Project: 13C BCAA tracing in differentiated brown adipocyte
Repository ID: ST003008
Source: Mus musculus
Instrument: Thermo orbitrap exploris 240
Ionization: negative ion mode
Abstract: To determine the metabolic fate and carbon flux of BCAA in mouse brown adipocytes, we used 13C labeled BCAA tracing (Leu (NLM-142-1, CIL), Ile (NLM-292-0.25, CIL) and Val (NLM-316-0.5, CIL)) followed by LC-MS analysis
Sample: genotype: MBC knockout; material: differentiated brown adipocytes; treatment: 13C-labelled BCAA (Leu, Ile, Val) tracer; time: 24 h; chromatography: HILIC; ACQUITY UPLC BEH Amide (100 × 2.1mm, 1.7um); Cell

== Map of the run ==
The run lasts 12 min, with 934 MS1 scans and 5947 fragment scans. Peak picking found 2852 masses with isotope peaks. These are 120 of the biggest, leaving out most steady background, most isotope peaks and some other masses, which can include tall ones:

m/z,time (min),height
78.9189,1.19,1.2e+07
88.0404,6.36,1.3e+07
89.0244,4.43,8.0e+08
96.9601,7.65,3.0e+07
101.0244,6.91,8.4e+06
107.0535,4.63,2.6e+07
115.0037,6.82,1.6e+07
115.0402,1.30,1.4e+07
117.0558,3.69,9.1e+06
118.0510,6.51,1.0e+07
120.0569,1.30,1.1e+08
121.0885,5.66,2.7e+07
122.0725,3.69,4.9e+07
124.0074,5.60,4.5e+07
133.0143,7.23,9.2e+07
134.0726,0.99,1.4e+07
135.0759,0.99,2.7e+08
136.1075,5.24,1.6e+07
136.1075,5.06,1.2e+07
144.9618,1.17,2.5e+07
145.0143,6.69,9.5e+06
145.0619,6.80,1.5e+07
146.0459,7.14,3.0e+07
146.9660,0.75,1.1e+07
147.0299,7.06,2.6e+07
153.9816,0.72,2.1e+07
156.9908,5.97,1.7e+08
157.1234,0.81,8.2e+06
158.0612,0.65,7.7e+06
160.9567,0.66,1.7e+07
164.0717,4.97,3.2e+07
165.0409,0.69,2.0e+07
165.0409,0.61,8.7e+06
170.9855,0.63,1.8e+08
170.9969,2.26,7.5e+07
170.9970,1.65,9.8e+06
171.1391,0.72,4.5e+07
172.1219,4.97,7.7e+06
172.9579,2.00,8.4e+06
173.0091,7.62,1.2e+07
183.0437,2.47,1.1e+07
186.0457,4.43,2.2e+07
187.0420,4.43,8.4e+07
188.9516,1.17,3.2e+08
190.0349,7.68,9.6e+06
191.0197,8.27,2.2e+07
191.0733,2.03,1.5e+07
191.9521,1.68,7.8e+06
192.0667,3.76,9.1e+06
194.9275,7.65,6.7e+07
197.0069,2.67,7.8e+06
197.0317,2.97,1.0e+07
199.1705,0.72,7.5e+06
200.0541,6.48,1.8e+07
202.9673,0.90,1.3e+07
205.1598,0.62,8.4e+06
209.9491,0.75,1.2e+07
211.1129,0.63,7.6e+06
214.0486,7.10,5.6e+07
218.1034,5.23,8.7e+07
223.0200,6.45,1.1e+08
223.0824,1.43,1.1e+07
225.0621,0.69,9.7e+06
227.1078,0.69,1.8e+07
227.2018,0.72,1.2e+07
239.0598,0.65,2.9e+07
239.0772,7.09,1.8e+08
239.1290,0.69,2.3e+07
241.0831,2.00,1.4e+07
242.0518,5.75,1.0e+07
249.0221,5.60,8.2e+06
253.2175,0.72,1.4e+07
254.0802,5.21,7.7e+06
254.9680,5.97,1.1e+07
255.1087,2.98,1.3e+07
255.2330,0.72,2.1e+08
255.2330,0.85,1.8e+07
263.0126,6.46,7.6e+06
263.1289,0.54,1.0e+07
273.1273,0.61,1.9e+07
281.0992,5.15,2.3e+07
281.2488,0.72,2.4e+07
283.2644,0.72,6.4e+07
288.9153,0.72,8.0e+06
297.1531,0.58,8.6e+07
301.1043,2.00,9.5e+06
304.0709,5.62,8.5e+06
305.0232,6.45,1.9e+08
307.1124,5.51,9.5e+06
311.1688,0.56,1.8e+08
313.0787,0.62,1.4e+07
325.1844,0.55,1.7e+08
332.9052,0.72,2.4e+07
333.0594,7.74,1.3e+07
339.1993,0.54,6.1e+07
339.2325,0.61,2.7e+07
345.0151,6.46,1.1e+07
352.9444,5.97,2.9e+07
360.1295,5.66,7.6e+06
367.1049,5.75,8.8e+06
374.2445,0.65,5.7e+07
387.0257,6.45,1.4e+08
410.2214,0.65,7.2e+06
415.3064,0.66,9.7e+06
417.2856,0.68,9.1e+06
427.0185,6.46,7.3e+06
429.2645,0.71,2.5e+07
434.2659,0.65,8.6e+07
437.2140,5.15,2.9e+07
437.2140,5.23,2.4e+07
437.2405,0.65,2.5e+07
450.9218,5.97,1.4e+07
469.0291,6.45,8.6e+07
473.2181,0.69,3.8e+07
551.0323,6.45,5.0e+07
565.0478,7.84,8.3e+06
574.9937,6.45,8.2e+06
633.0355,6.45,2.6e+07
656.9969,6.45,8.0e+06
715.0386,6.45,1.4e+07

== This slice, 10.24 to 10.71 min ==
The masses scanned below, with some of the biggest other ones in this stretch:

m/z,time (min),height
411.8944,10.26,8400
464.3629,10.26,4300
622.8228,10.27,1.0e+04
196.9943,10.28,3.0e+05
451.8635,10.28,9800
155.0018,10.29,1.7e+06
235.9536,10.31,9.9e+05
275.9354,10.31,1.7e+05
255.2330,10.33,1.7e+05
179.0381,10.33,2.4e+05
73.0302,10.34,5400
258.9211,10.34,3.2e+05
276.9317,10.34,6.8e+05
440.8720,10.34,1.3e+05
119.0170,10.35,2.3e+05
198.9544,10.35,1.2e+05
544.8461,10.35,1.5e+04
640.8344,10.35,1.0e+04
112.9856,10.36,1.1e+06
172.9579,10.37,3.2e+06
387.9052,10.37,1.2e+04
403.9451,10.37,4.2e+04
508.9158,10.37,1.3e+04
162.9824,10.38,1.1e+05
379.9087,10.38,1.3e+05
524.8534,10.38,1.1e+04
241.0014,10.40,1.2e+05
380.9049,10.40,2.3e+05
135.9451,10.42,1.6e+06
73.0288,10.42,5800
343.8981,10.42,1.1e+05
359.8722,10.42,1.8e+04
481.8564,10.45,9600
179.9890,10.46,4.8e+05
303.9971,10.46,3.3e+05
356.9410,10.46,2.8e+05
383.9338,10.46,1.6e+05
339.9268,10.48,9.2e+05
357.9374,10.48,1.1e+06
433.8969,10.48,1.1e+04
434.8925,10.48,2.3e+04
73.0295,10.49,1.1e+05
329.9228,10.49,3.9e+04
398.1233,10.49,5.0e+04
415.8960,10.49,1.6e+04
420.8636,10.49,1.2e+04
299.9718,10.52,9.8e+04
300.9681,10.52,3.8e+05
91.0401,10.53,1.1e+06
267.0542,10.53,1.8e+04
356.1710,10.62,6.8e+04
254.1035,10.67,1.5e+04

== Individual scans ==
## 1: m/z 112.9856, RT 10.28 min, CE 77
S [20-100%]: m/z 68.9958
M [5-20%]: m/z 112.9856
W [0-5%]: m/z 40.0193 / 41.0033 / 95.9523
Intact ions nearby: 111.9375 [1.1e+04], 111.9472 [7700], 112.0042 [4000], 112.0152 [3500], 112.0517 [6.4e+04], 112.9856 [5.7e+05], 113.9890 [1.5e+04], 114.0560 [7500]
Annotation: Likely Trifluoroacetic acid, O=C(O)C(F)(F)F (C2HF3O2, [M-H]-). Class: Carboxylic acids and derivatives.
Chance of each structure for C2HF3O2 [M-H]-:
Trifluoroacetic acid, O=C(O)C(F)(F)F: 0.82
none of these: 0.18
Fragment ions:
m/z 68.9958 CF3- loss of CO2
m/z 112.9856 C2F3O2- precursor

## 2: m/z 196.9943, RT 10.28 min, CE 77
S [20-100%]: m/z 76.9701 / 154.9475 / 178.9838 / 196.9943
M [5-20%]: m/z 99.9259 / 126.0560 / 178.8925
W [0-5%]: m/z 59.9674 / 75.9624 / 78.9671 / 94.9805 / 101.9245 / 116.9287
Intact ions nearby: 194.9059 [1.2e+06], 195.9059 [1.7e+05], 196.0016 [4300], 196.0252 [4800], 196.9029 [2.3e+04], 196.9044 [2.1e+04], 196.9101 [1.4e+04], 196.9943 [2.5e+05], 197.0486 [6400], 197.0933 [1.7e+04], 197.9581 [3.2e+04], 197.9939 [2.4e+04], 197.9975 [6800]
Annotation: Likely inorganic or metal-containing ion.

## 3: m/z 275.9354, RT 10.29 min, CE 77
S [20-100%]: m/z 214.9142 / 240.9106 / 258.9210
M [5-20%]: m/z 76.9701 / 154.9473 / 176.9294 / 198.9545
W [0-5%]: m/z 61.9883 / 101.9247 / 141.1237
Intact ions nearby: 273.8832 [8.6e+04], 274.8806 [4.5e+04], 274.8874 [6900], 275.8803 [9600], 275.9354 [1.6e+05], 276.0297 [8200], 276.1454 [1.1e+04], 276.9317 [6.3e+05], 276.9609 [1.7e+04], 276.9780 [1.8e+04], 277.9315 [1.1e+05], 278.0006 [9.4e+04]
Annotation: Likely inorganic or metal-containing ion.

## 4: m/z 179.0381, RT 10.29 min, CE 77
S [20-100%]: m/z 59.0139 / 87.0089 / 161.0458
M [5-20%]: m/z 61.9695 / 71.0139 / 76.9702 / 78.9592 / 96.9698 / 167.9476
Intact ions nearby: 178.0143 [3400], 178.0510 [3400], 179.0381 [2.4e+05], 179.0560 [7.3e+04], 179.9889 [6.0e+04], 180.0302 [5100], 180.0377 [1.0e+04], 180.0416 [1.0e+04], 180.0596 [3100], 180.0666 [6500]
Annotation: Likely formula C6H12O4S ([M-H]-, ion C6H11O4S-). This scan alone may not settle the call.
Fragment ions:
m/z 59.0139 C2H3O2-
m/z 71.0139 C3H3O2-
m/z 76.9702 CHO2S-
m/z 87.0089 C3H3O3- loss of C3H8OS

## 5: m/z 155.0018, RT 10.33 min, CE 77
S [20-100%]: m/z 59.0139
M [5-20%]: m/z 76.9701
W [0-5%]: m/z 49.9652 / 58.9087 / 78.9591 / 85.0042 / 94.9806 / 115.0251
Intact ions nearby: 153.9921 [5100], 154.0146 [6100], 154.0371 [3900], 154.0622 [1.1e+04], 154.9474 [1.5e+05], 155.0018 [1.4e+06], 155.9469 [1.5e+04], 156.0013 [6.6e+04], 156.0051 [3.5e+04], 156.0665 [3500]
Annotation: Likely inorganic or metal-containing ion. This scan alone may not settle the call.

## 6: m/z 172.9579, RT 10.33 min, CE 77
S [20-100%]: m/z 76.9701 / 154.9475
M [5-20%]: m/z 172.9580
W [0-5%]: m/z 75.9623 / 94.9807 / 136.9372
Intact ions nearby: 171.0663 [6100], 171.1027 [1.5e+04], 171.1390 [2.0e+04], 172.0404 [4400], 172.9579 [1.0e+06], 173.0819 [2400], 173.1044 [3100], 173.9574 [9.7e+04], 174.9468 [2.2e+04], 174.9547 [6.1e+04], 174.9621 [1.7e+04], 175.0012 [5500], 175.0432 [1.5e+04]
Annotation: Likely inorganic or metal-containing ion.

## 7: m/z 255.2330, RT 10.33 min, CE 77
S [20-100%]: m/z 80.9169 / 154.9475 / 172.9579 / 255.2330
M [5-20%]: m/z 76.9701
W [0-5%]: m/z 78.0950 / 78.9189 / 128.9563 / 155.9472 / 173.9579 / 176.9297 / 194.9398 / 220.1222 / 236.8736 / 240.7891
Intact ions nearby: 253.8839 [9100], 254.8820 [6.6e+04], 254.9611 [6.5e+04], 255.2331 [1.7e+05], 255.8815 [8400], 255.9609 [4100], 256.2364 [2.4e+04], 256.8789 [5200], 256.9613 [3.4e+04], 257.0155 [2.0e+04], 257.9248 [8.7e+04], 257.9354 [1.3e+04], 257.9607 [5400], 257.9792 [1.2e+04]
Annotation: Composition C16H31O2-; not identified further. Much of the strong signal is not assigned to this ion.

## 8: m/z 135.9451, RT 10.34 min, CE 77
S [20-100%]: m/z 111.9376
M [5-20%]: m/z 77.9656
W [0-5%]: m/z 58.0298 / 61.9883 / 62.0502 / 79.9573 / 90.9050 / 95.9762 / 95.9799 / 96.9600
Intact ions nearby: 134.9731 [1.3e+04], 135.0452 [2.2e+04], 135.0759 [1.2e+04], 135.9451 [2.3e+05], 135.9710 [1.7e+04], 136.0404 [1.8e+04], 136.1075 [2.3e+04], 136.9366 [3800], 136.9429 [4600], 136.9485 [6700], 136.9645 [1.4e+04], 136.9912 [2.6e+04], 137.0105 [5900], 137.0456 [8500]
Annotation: Likely inorganic or metal-containing ion.

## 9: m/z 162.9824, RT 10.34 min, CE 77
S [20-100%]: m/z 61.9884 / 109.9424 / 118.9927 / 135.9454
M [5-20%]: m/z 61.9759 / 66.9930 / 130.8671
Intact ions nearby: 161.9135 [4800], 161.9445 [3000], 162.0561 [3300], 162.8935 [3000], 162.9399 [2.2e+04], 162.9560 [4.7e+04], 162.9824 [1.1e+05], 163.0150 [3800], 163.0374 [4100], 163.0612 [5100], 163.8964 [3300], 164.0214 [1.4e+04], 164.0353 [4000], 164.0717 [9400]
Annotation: Tentative composition C3F5O2-. Much of the strong signal is not assigned to this ion.

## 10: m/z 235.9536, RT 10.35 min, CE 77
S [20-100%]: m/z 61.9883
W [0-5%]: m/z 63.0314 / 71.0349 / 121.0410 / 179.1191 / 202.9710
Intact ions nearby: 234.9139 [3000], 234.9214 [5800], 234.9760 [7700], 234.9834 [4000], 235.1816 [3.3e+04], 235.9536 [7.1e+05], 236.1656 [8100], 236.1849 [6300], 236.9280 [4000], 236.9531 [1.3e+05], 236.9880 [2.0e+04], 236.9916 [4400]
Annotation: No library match. Candidate ion formulas, none certain: C5H3ClN3O4S- 0.16.

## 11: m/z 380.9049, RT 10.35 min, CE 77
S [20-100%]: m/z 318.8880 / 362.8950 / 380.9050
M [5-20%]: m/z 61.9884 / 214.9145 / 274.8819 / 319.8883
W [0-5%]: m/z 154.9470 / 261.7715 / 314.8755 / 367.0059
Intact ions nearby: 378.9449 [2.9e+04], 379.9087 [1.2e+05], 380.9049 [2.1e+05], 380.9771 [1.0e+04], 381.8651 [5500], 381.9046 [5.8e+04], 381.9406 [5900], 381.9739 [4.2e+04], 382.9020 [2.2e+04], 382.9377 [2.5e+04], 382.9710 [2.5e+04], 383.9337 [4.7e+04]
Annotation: Likely inorganic or metal-containing ion.

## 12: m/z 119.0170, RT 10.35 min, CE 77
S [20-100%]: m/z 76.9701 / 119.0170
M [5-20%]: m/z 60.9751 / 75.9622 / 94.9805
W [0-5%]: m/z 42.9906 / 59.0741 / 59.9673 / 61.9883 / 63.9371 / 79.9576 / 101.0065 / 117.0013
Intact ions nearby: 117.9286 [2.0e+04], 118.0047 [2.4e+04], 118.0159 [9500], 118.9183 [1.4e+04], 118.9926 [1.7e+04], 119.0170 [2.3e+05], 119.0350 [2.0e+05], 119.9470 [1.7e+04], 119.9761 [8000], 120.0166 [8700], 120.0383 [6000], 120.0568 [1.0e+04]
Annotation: Likely inorganic or metal-containing ion. The spectrum may be mixed.

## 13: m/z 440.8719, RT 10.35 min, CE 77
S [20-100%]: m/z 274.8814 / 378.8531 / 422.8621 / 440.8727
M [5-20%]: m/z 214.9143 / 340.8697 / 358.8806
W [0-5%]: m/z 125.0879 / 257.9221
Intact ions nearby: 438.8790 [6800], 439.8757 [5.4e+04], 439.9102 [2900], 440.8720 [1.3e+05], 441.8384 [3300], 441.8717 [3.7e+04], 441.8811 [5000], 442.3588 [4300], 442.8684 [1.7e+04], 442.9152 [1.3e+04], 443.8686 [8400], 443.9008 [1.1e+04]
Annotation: Likely inorganic or metal-containing ion.

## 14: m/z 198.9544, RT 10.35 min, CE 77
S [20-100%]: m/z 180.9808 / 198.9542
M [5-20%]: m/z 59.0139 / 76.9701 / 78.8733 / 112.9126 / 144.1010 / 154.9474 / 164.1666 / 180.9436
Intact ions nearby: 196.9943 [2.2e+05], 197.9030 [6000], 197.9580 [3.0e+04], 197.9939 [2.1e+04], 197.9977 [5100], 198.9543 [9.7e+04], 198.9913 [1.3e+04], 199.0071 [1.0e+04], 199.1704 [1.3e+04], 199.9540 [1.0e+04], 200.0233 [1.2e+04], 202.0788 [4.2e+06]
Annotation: Likely inorganic or metal-containing ion.

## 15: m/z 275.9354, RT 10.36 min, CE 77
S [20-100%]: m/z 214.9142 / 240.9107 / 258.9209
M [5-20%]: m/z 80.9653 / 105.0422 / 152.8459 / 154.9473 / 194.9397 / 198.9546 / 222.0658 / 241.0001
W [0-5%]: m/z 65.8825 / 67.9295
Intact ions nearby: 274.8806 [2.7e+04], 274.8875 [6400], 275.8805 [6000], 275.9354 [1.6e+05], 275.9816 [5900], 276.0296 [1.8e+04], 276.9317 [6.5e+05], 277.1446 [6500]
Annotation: Likely inorganic or metal-containing ion.

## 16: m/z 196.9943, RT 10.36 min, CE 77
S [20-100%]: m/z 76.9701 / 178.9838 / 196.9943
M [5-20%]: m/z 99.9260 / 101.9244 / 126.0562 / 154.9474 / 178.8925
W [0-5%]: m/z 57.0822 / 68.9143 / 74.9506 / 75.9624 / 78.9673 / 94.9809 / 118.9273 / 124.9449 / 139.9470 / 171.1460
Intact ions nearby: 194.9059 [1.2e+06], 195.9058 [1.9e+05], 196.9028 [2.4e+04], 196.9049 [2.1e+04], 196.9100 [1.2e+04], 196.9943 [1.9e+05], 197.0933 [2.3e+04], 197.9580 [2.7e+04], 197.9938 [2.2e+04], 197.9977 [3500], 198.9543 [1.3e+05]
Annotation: Likely inorganic or metal-containing ion.

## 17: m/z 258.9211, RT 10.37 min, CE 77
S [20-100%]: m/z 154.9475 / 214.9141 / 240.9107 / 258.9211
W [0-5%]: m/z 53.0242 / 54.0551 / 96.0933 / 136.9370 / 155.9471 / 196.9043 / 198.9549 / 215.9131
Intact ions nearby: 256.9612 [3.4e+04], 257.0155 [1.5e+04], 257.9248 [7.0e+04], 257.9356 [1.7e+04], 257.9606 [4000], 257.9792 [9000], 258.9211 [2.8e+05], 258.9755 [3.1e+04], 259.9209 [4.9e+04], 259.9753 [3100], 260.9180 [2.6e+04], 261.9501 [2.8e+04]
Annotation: Likely inorganic or metal-containing ion.

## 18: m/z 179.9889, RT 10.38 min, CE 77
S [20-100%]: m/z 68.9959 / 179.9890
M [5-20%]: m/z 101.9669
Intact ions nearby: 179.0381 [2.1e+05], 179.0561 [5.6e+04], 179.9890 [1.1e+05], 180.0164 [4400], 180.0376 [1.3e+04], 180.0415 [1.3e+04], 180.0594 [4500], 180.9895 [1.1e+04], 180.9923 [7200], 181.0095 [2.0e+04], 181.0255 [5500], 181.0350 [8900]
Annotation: Likely formula C3HF6NO ([M-H]-, ion C3F6NO-). This scan alone may not settle the call.
Chance of each structure for C3HF6NO [M-H]-:
N-(1,1,1,3,3,3-hexafluoropropan-2-ylidene)hydroxylamine, ON=C(C(F)(F)F)C(F)(F)F: 0.21
2,2,2-trifluoro-N-(trifluoromethyl)acetamide, O=C(NC(F)(F)F)C(F)(F)F: 0.20
none of these: 0.59
Fragment ions:
m/z 68.9959 CF3-
m/z 179.9890 C3F6NO- precursor

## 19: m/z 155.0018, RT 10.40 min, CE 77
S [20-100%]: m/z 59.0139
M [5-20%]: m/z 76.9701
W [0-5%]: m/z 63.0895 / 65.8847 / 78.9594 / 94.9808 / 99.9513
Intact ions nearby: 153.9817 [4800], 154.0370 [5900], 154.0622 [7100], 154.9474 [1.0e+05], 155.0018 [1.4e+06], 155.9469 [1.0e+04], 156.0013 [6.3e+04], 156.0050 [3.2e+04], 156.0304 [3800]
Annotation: Tentative composition C3H7O5S-. This spectrum alone may not be enough to confirm it.
Chance of each structure for C3H8O5S [M-H]-:
LLQ, O=S(=O)(O)CC(O)CO: 0.45
2,2-dihydroxypropane-1-sulfonic acid, CC(O)(O)CS(=O)(=O)O: 0.03
none of these: 0.52
Fragment ions:
m/z 59.0139 C2H3O2- loss of CH4O3S
m/z 76.9701 CHO2S- loss of C2H6O3

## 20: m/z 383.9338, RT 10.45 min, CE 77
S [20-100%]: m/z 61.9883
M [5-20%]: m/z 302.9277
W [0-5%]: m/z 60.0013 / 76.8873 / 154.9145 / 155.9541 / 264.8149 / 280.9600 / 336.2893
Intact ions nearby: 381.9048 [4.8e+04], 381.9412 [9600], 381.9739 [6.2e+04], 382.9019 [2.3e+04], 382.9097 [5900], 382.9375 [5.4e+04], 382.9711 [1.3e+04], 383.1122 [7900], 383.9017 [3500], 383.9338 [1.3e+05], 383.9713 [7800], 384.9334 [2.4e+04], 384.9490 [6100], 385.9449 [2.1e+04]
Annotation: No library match. Candidate ion formulas, none certain: C9H6NO12S2- 0.09.

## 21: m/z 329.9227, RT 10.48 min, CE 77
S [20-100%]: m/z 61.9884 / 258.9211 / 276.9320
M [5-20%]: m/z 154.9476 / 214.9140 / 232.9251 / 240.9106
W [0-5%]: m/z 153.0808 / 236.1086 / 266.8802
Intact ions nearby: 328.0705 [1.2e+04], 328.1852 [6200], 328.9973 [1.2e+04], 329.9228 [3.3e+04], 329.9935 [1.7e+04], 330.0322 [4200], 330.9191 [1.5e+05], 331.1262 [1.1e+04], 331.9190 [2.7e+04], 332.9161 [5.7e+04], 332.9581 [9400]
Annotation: Likely inorganic or metal-containing ion.

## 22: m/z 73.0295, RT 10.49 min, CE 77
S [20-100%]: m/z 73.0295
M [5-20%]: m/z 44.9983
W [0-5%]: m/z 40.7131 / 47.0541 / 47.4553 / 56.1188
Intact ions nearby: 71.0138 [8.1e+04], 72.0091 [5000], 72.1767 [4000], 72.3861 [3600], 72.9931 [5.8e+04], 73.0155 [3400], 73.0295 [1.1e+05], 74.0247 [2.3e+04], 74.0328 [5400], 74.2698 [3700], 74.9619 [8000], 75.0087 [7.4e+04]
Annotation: Composition C3H5O2-; not identified further.

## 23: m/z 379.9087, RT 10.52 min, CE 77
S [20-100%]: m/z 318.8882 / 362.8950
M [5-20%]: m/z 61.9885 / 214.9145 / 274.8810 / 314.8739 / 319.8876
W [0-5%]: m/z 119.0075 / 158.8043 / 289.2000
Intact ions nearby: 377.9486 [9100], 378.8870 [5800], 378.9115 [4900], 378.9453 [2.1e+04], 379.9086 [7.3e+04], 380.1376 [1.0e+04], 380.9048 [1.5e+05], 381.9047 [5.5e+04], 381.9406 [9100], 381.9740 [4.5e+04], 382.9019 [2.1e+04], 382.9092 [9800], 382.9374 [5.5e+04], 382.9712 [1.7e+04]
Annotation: Likely inorganic or metal-containing ion.

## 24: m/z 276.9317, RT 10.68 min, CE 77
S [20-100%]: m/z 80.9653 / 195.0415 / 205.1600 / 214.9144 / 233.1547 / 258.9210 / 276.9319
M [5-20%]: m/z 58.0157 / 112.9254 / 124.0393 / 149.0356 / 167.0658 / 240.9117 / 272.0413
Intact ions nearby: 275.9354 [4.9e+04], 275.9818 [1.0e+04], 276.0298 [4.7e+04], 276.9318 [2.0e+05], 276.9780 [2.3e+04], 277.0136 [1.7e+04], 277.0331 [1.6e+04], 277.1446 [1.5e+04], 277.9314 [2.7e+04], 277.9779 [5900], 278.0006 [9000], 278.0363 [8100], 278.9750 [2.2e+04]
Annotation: Likely inorganic or metal-containing ion.

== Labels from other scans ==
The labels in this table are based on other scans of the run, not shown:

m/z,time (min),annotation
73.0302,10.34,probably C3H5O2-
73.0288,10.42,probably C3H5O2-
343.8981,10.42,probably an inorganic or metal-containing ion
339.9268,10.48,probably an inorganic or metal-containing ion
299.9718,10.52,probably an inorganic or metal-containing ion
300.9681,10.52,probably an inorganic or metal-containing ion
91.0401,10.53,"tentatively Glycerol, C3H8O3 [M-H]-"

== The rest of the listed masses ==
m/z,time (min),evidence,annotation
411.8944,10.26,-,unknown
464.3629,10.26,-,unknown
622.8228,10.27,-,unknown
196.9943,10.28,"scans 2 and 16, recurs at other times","probably an inorganic or metal-containing ion (perhaps background, or a peak's tail)"
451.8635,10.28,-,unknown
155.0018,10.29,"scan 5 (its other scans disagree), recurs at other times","probably an inorganic or metal-containing ion (perhaps background, or a peak's tail)"
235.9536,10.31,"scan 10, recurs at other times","unknown (perhaps background, or a peak's tail)"
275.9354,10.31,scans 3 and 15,probably an inorganic or metal-containing ion
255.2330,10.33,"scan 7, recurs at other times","probably C16H31O2- (the spectrum may be mixed) (perhaps background, or a peak's tail)"
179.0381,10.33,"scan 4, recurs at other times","probably C6H12O4S [M-H]- (perhaps background, or a peak's tail)"
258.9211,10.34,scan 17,probably an inorganic or metal-containing ion
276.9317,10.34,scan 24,probably an inorganic or metal-containing ion
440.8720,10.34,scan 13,probably an inorganic or metal-containing ion
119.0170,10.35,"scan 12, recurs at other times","probably an inorganic or metal-containing ion (perhaps background, or a peak's tail)"
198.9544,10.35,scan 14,probably an inorganic or metal-containing ion
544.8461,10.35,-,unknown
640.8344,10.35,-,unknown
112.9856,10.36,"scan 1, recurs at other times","likely Trifluoroacetic acid, C2HF3O2 [M-H]-, usually a lab contaminant (perhaps background, or a peak's tail)"
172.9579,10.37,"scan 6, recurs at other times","probably an inorganic or metal-containing ion (perhaps background, or a peak's tail)"
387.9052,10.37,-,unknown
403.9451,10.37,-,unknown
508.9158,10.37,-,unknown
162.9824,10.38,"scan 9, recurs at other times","tentatively C3F5O2- (the spectrum may be mixed) (perhaps background, or a peak's tail)"
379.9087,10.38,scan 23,probably an inorganic or metal-containing ion
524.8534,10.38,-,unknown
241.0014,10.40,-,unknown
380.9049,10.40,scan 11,probably an inorganic or metal-containing ion
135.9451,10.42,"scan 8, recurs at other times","probably an inorganic or metal-containing ion (perhaps background, or a peak's tail)"
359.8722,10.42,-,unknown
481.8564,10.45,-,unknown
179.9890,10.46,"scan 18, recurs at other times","probably C3HF6NO [M-H]- (perhaps background, or a peak's tail)"
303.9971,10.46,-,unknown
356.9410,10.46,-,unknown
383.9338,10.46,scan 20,unknown
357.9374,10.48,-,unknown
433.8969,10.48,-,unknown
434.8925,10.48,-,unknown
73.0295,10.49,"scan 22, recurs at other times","probably C3H5O2- (perhaps background, or a peak's tail)"
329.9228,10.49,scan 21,probably an inorganic or metal-containing ion
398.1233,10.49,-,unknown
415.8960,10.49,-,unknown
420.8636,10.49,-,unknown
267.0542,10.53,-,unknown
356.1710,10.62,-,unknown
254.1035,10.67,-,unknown